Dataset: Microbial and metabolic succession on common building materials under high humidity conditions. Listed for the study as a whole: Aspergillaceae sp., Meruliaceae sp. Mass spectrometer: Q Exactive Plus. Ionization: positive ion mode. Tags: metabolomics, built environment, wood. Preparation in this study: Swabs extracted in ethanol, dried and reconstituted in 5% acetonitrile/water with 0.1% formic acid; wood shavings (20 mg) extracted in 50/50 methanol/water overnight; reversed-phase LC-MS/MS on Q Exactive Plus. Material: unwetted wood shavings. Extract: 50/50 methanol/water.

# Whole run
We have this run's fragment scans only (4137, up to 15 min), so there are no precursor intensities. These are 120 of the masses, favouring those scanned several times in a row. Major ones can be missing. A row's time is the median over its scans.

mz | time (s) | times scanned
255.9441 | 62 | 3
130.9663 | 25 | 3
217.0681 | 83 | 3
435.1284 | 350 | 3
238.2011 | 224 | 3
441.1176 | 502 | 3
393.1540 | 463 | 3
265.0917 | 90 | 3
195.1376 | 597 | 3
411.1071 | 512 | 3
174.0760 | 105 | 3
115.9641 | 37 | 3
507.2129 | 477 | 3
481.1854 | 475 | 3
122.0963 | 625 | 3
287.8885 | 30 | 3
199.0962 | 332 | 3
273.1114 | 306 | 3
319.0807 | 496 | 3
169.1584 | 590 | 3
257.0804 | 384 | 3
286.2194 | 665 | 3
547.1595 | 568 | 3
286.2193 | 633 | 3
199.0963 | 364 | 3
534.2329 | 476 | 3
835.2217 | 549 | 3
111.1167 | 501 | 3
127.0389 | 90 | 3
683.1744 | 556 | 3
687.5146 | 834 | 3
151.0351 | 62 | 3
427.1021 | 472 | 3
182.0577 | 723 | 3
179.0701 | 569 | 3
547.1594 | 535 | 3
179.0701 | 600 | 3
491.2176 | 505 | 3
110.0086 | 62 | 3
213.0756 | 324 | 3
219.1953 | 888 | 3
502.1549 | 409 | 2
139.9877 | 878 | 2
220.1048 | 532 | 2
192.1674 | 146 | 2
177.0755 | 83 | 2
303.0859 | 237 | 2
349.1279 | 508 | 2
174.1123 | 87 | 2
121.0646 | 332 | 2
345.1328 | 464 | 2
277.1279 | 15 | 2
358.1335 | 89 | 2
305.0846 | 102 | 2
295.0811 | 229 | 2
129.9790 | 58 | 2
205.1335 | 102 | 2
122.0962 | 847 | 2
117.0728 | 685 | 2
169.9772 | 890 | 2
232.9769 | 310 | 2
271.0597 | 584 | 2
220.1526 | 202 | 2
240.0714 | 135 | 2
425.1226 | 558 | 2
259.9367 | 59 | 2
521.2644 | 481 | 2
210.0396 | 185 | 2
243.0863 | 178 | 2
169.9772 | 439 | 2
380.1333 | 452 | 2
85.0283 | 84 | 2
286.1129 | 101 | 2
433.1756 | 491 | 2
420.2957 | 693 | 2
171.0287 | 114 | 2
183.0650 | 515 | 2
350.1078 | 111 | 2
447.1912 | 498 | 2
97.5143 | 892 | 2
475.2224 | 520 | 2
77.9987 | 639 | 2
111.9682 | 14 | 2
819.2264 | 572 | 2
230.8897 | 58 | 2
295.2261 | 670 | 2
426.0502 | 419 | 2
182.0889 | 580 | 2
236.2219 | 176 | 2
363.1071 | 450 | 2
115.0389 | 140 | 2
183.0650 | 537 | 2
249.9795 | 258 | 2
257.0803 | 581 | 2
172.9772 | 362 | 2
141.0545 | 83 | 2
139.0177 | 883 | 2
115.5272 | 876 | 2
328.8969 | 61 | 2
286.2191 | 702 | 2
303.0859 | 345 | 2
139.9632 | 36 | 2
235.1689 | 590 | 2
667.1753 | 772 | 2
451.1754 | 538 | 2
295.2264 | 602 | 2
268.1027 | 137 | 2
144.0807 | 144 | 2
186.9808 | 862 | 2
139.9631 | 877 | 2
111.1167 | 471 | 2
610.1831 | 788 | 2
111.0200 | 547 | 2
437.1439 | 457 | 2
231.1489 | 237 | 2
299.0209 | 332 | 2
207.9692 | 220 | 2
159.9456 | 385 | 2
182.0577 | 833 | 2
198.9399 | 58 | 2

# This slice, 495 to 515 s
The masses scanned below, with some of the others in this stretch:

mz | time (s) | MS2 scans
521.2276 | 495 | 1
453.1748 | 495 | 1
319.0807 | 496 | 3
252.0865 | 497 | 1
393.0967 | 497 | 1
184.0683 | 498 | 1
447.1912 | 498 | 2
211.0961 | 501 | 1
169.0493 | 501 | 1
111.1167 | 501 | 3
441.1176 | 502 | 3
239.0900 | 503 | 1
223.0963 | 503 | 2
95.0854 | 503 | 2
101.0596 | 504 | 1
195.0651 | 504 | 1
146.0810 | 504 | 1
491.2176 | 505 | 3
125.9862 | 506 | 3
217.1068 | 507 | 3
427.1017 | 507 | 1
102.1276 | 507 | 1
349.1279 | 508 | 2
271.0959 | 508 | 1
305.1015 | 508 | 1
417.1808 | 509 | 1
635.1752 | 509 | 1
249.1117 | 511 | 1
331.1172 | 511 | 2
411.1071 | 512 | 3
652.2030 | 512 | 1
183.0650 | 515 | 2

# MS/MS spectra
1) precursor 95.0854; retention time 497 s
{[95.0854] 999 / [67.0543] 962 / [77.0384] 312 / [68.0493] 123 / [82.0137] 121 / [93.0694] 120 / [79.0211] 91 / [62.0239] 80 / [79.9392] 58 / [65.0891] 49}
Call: The ion is C7H11+. (p = 1.00).
Assigned peaks: 95.0854 C7H11+ precursor; 67.0543 C5H7+

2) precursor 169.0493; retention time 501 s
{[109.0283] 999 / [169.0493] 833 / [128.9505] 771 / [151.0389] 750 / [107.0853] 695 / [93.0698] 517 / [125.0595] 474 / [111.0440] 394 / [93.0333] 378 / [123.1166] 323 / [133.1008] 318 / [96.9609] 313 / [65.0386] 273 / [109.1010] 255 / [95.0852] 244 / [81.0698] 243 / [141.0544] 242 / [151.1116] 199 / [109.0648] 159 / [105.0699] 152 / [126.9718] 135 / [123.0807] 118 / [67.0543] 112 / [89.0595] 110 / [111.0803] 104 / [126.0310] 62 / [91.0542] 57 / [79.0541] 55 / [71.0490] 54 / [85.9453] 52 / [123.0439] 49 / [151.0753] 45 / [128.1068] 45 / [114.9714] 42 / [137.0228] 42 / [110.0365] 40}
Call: Ion C8H9O4+, likely [M+H]+ of C8H8O4; structure open. (p = 0.94).
Assigned peaks: 169.0493 C8H9O4+ precursor; 151.0389 C8H7O3+; 141.0544 C7H9O3+; 137.0228 C7H5O3+; 125.0595 C7H9O2+; 123.0439 C7H7O2+; 111.0440 C6H7O2+; 109.0283 C6H5O2+; 93.0333 C6H5O+; 91.0542 C7H7+; 81.0698 C6H9+; 79.0541 C6H7+; 71.0490 C4H7O+; 67.0543 C5H7+; 65.0386 C5H5+

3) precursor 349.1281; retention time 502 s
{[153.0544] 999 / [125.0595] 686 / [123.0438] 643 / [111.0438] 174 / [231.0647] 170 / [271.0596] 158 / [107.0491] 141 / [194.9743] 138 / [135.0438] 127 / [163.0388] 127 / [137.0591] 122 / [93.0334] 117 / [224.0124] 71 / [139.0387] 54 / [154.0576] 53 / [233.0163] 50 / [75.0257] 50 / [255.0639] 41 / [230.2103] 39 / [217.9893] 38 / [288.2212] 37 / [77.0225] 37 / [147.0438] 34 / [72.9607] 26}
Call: Tentative composition C18H21O7+. (p = 0.68).
Assigned peaks: 271.0596 C15H11O5+; 255.0639 C15H11O4+; 231.0647 C13H11O4+; 163.0388 C9H7O3+; 153.0544 C8H9O3+; 139.0387 C7H7O3+; 137.0591 C8H9O2+; 135.0438 C8H7O2+; 125.0595 C7H9O2+; 123.0438 C7H7O2+; 111.0438 C6H7O2+; 107.0491 C7H7O+; 93.0334 C6H5O+

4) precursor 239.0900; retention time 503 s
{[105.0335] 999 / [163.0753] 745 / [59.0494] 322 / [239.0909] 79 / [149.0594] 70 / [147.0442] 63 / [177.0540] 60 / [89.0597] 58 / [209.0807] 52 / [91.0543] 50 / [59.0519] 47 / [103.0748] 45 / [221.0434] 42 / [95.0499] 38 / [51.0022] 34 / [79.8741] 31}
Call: Tentative composition C12H15O5+. This scan alone may not settle the call. (p = 0.74).
Assigned peaks: 239.0909 C12H15O5+ precursor; 209.0807 C11H13O4+; 177.0540 C10H9O3+; 163.0753 C10H11O2+; 149.0594 C9H9O2+; 147.0442 C9H7O2+; 105.0335 C7H5O+; 103.0748 C5H11O2+; 91.0543 C7H7+; 89.0597 C4H9O2+; 59.0494 C3H7O+

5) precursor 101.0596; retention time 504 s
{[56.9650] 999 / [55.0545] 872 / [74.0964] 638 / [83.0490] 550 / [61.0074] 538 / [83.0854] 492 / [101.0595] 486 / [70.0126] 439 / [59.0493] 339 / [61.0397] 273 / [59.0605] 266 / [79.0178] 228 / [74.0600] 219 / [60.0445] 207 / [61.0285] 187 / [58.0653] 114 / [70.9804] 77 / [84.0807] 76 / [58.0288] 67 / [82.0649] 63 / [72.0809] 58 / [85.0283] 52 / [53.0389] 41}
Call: The ion is C5H9O2+. May be an in-source fragment. Some main peaks are unassigned, so the spectrum may be mixed.

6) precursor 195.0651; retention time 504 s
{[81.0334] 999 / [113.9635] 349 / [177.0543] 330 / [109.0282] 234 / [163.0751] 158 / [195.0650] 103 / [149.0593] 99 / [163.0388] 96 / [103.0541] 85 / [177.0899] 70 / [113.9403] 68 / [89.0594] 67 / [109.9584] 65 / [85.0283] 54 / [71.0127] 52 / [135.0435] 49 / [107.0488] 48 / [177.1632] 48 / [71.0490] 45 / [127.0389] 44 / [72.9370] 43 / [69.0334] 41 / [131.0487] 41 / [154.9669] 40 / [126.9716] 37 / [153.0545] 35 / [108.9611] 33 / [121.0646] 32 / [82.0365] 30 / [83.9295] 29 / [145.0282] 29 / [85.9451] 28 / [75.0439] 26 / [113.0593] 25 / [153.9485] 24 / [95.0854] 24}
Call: Ion C10H11O4+, likely [M+H]+ of C10H10O4; structure open. (p = 0.95).
Assigned peaks: 195.0650 C10H11O4+ precursor; 177.0543 C10H9O3+; 163.0388 C9H7O3+; 149.0593 C9H9O2+; 135.0435 C8H7O2+; 131.0487 C9H7O+; 127.0389 C6H7O3+; 109.0282 C6H5O2+; 107.0488 C7H7O+; 103.0541 C8H7+; 85.0283 C4H5O2+; 81.0334 C5H5O+; 71.0490 C4H7O+; 71.0127 C3H3O2+; 69.0334 C4H5O+

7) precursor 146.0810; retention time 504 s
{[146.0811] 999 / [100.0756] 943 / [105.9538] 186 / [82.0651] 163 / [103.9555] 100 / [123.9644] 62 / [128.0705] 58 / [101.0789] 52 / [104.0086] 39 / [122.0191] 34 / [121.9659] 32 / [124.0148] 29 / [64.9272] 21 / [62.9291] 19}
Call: Ion C6H12NO3+, likely [M+H]+ of C6H11NO3; structure open. (p = 0.98). Class: Carboxylic acids and derivatives.
Possible structures for C6H11NO3 [M+H]+ (probability): CN1CC(O)CC1C(=O)O 0.06; O=C(O)C1CCC(O)CN1 0.06; O=C(O)C1CC(O)CCN1 0.03; not listed 0.85
Assigned peaks: 146.0811 C6H12NO3+ precursor; 128.0705 C6H10NO2+; 100.0756 C5H10NO+; 82.0651 C5H8N+

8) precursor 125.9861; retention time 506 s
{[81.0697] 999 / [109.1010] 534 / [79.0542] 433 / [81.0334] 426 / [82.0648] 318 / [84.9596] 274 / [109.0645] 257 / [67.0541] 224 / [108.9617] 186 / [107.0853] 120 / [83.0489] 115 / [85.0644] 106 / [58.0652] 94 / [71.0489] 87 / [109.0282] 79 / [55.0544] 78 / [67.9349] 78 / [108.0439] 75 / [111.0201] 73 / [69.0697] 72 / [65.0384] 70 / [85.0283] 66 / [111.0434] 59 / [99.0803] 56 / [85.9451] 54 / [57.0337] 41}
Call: Unknown.

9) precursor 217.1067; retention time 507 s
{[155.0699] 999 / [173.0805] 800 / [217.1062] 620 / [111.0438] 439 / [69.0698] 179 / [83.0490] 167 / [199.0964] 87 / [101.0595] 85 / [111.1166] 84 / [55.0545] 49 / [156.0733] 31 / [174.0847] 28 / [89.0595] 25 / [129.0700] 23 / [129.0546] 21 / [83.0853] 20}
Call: Tentatively Lactone G (AA-DEG), O=C1CCCCC(=O)OCCOCCO1 (C10H16O5, [M+H]+). (p = 0.61).
Possible structures for C10H16O5 [M+H]+ (probability): Lactone G (AA-DEG), O=C1CCCCC(=O)OCCOCCO1 0.61; not listed 0.39
Assigned peaks: 217.1062 C10H17O5+ precursor; 199.0964 C10H15O4+; 173.0805 C8H13O4+; 155.0699 C8H11O3+; 111.1166 C8H15+; 111.0438 C6H7O2+; 101.0595 C5H9O2+; 83.0490 C5H7O+; 69.0698 C5H9+; 55.0545 C4H7+

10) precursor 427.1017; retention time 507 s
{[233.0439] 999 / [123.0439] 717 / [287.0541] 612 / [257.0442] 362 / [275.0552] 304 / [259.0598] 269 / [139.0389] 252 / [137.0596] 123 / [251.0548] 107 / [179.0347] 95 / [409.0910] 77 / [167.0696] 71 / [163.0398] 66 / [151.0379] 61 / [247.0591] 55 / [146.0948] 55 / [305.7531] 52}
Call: The ion is C22H19O9+. (p = 0.99).
Assigned peaks: 409.0910 C22H17O8+; 287.0541 C15H11O6+; 275.0552 C14H11O6+; 259.0598 C14H11O5+; 257.0442 C14H9O5+; 251.0548 C12H11O6+; 247.0591 C13H11O5+; 233.0439 C12H9O5+; 167.0696 C9H11O3+; 151.0379 C8H7O3+; 139.0389 C7H7O3+; 137.0596 C8H9O2+; 123.0439 C7H7O2+

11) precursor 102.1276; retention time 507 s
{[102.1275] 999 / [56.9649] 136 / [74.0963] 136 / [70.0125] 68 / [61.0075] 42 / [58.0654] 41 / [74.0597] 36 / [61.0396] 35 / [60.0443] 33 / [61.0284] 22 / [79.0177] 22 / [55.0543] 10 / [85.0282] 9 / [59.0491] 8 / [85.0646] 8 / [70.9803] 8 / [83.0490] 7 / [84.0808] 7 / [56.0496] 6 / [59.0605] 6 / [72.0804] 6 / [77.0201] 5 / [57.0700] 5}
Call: The ion is C6H16N+.

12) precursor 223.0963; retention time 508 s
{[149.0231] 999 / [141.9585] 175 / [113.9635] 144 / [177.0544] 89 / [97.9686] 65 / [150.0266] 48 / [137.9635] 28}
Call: Tentatively Diethyl phthalate, CCOC(=O)c1ccccc1C(=O)OCC (C12H14O4, [M+H]+). (p = 0.63). Class: Benzene and substituted derivatives.
Possible structures for C12H14O4 [M+H]+ (probability): Diethyl phthalate, CCOC(=O)c1ccccc1C(=O)OCC 0.63; not listed 0.37
Assigned peaks: 177.0544 C10H9O3+; 149.0231 C8H5O3+

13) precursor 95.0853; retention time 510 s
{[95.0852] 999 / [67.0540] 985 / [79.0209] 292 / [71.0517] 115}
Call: The ion is C7H11+. May be an in-source fragment. (p = 0.95).
Assigned peaks: 95.0852 C7H11+ precursor; 67.0540 C5H7+

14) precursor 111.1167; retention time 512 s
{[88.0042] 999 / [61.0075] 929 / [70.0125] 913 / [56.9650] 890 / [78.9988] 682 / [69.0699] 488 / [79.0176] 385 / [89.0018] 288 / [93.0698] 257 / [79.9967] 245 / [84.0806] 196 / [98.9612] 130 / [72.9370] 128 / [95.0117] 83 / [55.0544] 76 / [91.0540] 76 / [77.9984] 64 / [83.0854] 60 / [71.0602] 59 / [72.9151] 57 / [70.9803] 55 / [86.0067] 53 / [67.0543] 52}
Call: Precursor loses C3H6 to 69.0699. By mass alone: 83.0854 C6H11+, 69.0699 C5H9+, 67.0543 C5H7+, 55.0544 C4H7+.

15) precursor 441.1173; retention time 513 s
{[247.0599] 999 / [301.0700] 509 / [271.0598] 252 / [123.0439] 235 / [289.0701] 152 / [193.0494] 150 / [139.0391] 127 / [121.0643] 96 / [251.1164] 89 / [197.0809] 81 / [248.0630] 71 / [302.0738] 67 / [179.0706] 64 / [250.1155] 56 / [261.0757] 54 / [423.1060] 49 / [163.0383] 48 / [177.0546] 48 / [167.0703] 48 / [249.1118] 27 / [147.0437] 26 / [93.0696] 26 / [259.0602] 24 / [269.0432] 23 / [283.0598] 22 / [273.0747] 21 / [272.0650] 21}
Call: Tentative composition C23H21O9+. This scan alone may not settle the call. (p = 0.77).
Assigned peaks: 423.1060 C23H19O8+; 301.0700 C16H13O6+; 289.0701 C15H13O6+; 271.0598 C15H11O5+; 261.0757 C14H13O5+; 247.0599 C13H11O5+; 197.0809 C10H13O4+; 193.0494 C10H9O4+; 179.0706 C10H11O3+; 177.0546 C10H9O3+; 167.0703 C9H11O3+; 163.0383 C9H7O3+; 139.0391 C7H7O3+; 123.0439 C7H7O2+; 121.0643 C8H9O+

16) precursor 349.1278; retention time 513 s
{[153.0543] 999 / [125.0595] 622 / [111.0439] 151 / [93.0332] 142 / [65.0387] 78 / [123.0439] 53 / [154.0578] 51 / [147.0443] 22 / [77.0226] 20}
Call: Ion C18H21O7+, likely [M+H]+ of C18H20O7; structure open. (p = 0.86).
Possible structures for C18H20O7 [M+H]+ (probability): COc1cc(C(O)C(CO)Oc2ccc(C=O)cc2OC)ccc1O 0.17; COc1cc(C2Oc3cc(CO)cc(OC)c3OC2CO)ccc1O 0.05; not listed 0.78
Assigned peaks: 153.0543 C8H9O3+; 125.0595 C7H9O2+; 123.0439 C7H7O2+; 111.0439 C6H7O2+; 93.0332 C6H5O+; 65.0387 C5H5+

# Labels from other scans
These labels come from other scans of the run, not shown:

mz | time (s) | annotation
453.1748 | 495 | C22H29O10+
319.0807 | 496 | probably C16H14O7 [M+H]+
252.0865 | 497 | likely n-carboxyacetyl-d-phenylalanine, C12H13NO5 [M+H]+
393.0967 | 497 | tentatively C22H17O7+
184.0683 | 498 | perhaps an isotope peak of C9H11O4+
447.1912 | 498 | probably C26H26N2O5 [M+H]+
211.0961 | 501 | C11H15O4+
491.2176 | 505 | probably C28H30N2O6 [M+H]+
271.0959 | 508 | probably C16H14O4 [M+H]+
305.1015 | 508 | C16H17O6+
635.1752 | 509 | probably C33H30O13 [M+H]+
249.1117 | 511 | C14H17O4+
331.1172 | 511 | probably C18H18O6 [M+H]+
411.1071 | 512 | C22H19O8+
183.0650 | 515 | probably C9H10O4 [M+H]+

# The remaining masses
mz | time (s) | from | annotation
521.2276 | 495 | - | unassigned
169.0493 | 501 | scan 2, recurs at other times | probably C8H8O4 [M+H]+ (perhaps background, or a peak's tail)
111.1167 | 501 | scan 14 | unassigned
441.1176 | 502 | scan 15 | tentatively C23H21O9+
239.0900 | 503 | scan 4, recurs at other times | tentatively C12H15O5+ (perhaps background, or a peak's tail)
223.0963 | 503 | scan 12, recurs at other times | tentatively Diethyl phthalate, C12H14O4 [M+H]+, usually a lab contaminant (perhaps background, or a peak's tail)
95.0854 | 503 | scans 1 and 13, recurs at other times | C7H11+ (perhaps background, or a peak's tail)
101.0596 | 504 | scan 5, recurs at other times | probably C5H9O2+ (the spectrum may be mixed) (perhaps background, or a peak's tail)
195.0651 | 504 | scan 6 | probably C10H10O4 [M+H]+
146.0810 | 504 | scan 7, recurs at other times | probably C6H11NO3 [M+H]+ (perhaps background, or a peak's tail)
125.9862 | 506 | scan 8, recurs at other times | unassigned (perhaps background, or a peak's tail)
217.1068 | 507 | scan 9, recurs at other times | tentatively Lactone G (AA-DEG), C10H16O5 [M+H]+, usually a lab contaminant (perhaps background, or a peak's tail)
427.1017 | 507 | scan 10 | C22H19O9+
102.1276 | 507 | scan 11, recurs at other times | probably C6H16N+ (perhaps background, or a peak's tail)
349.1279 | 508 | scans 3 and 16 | probably C18H20O7 [M+H]+
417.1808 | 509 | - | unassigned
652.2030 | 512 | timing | probably [M+NH4]+ of the molecule that gives 635.1752 (C33H30O13)

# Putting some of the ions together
- At 509 s, 2 masses probably come from one molecule, C33H30O13: 635.1752 [M+H]+ and 652.2030 [M+NH4]+.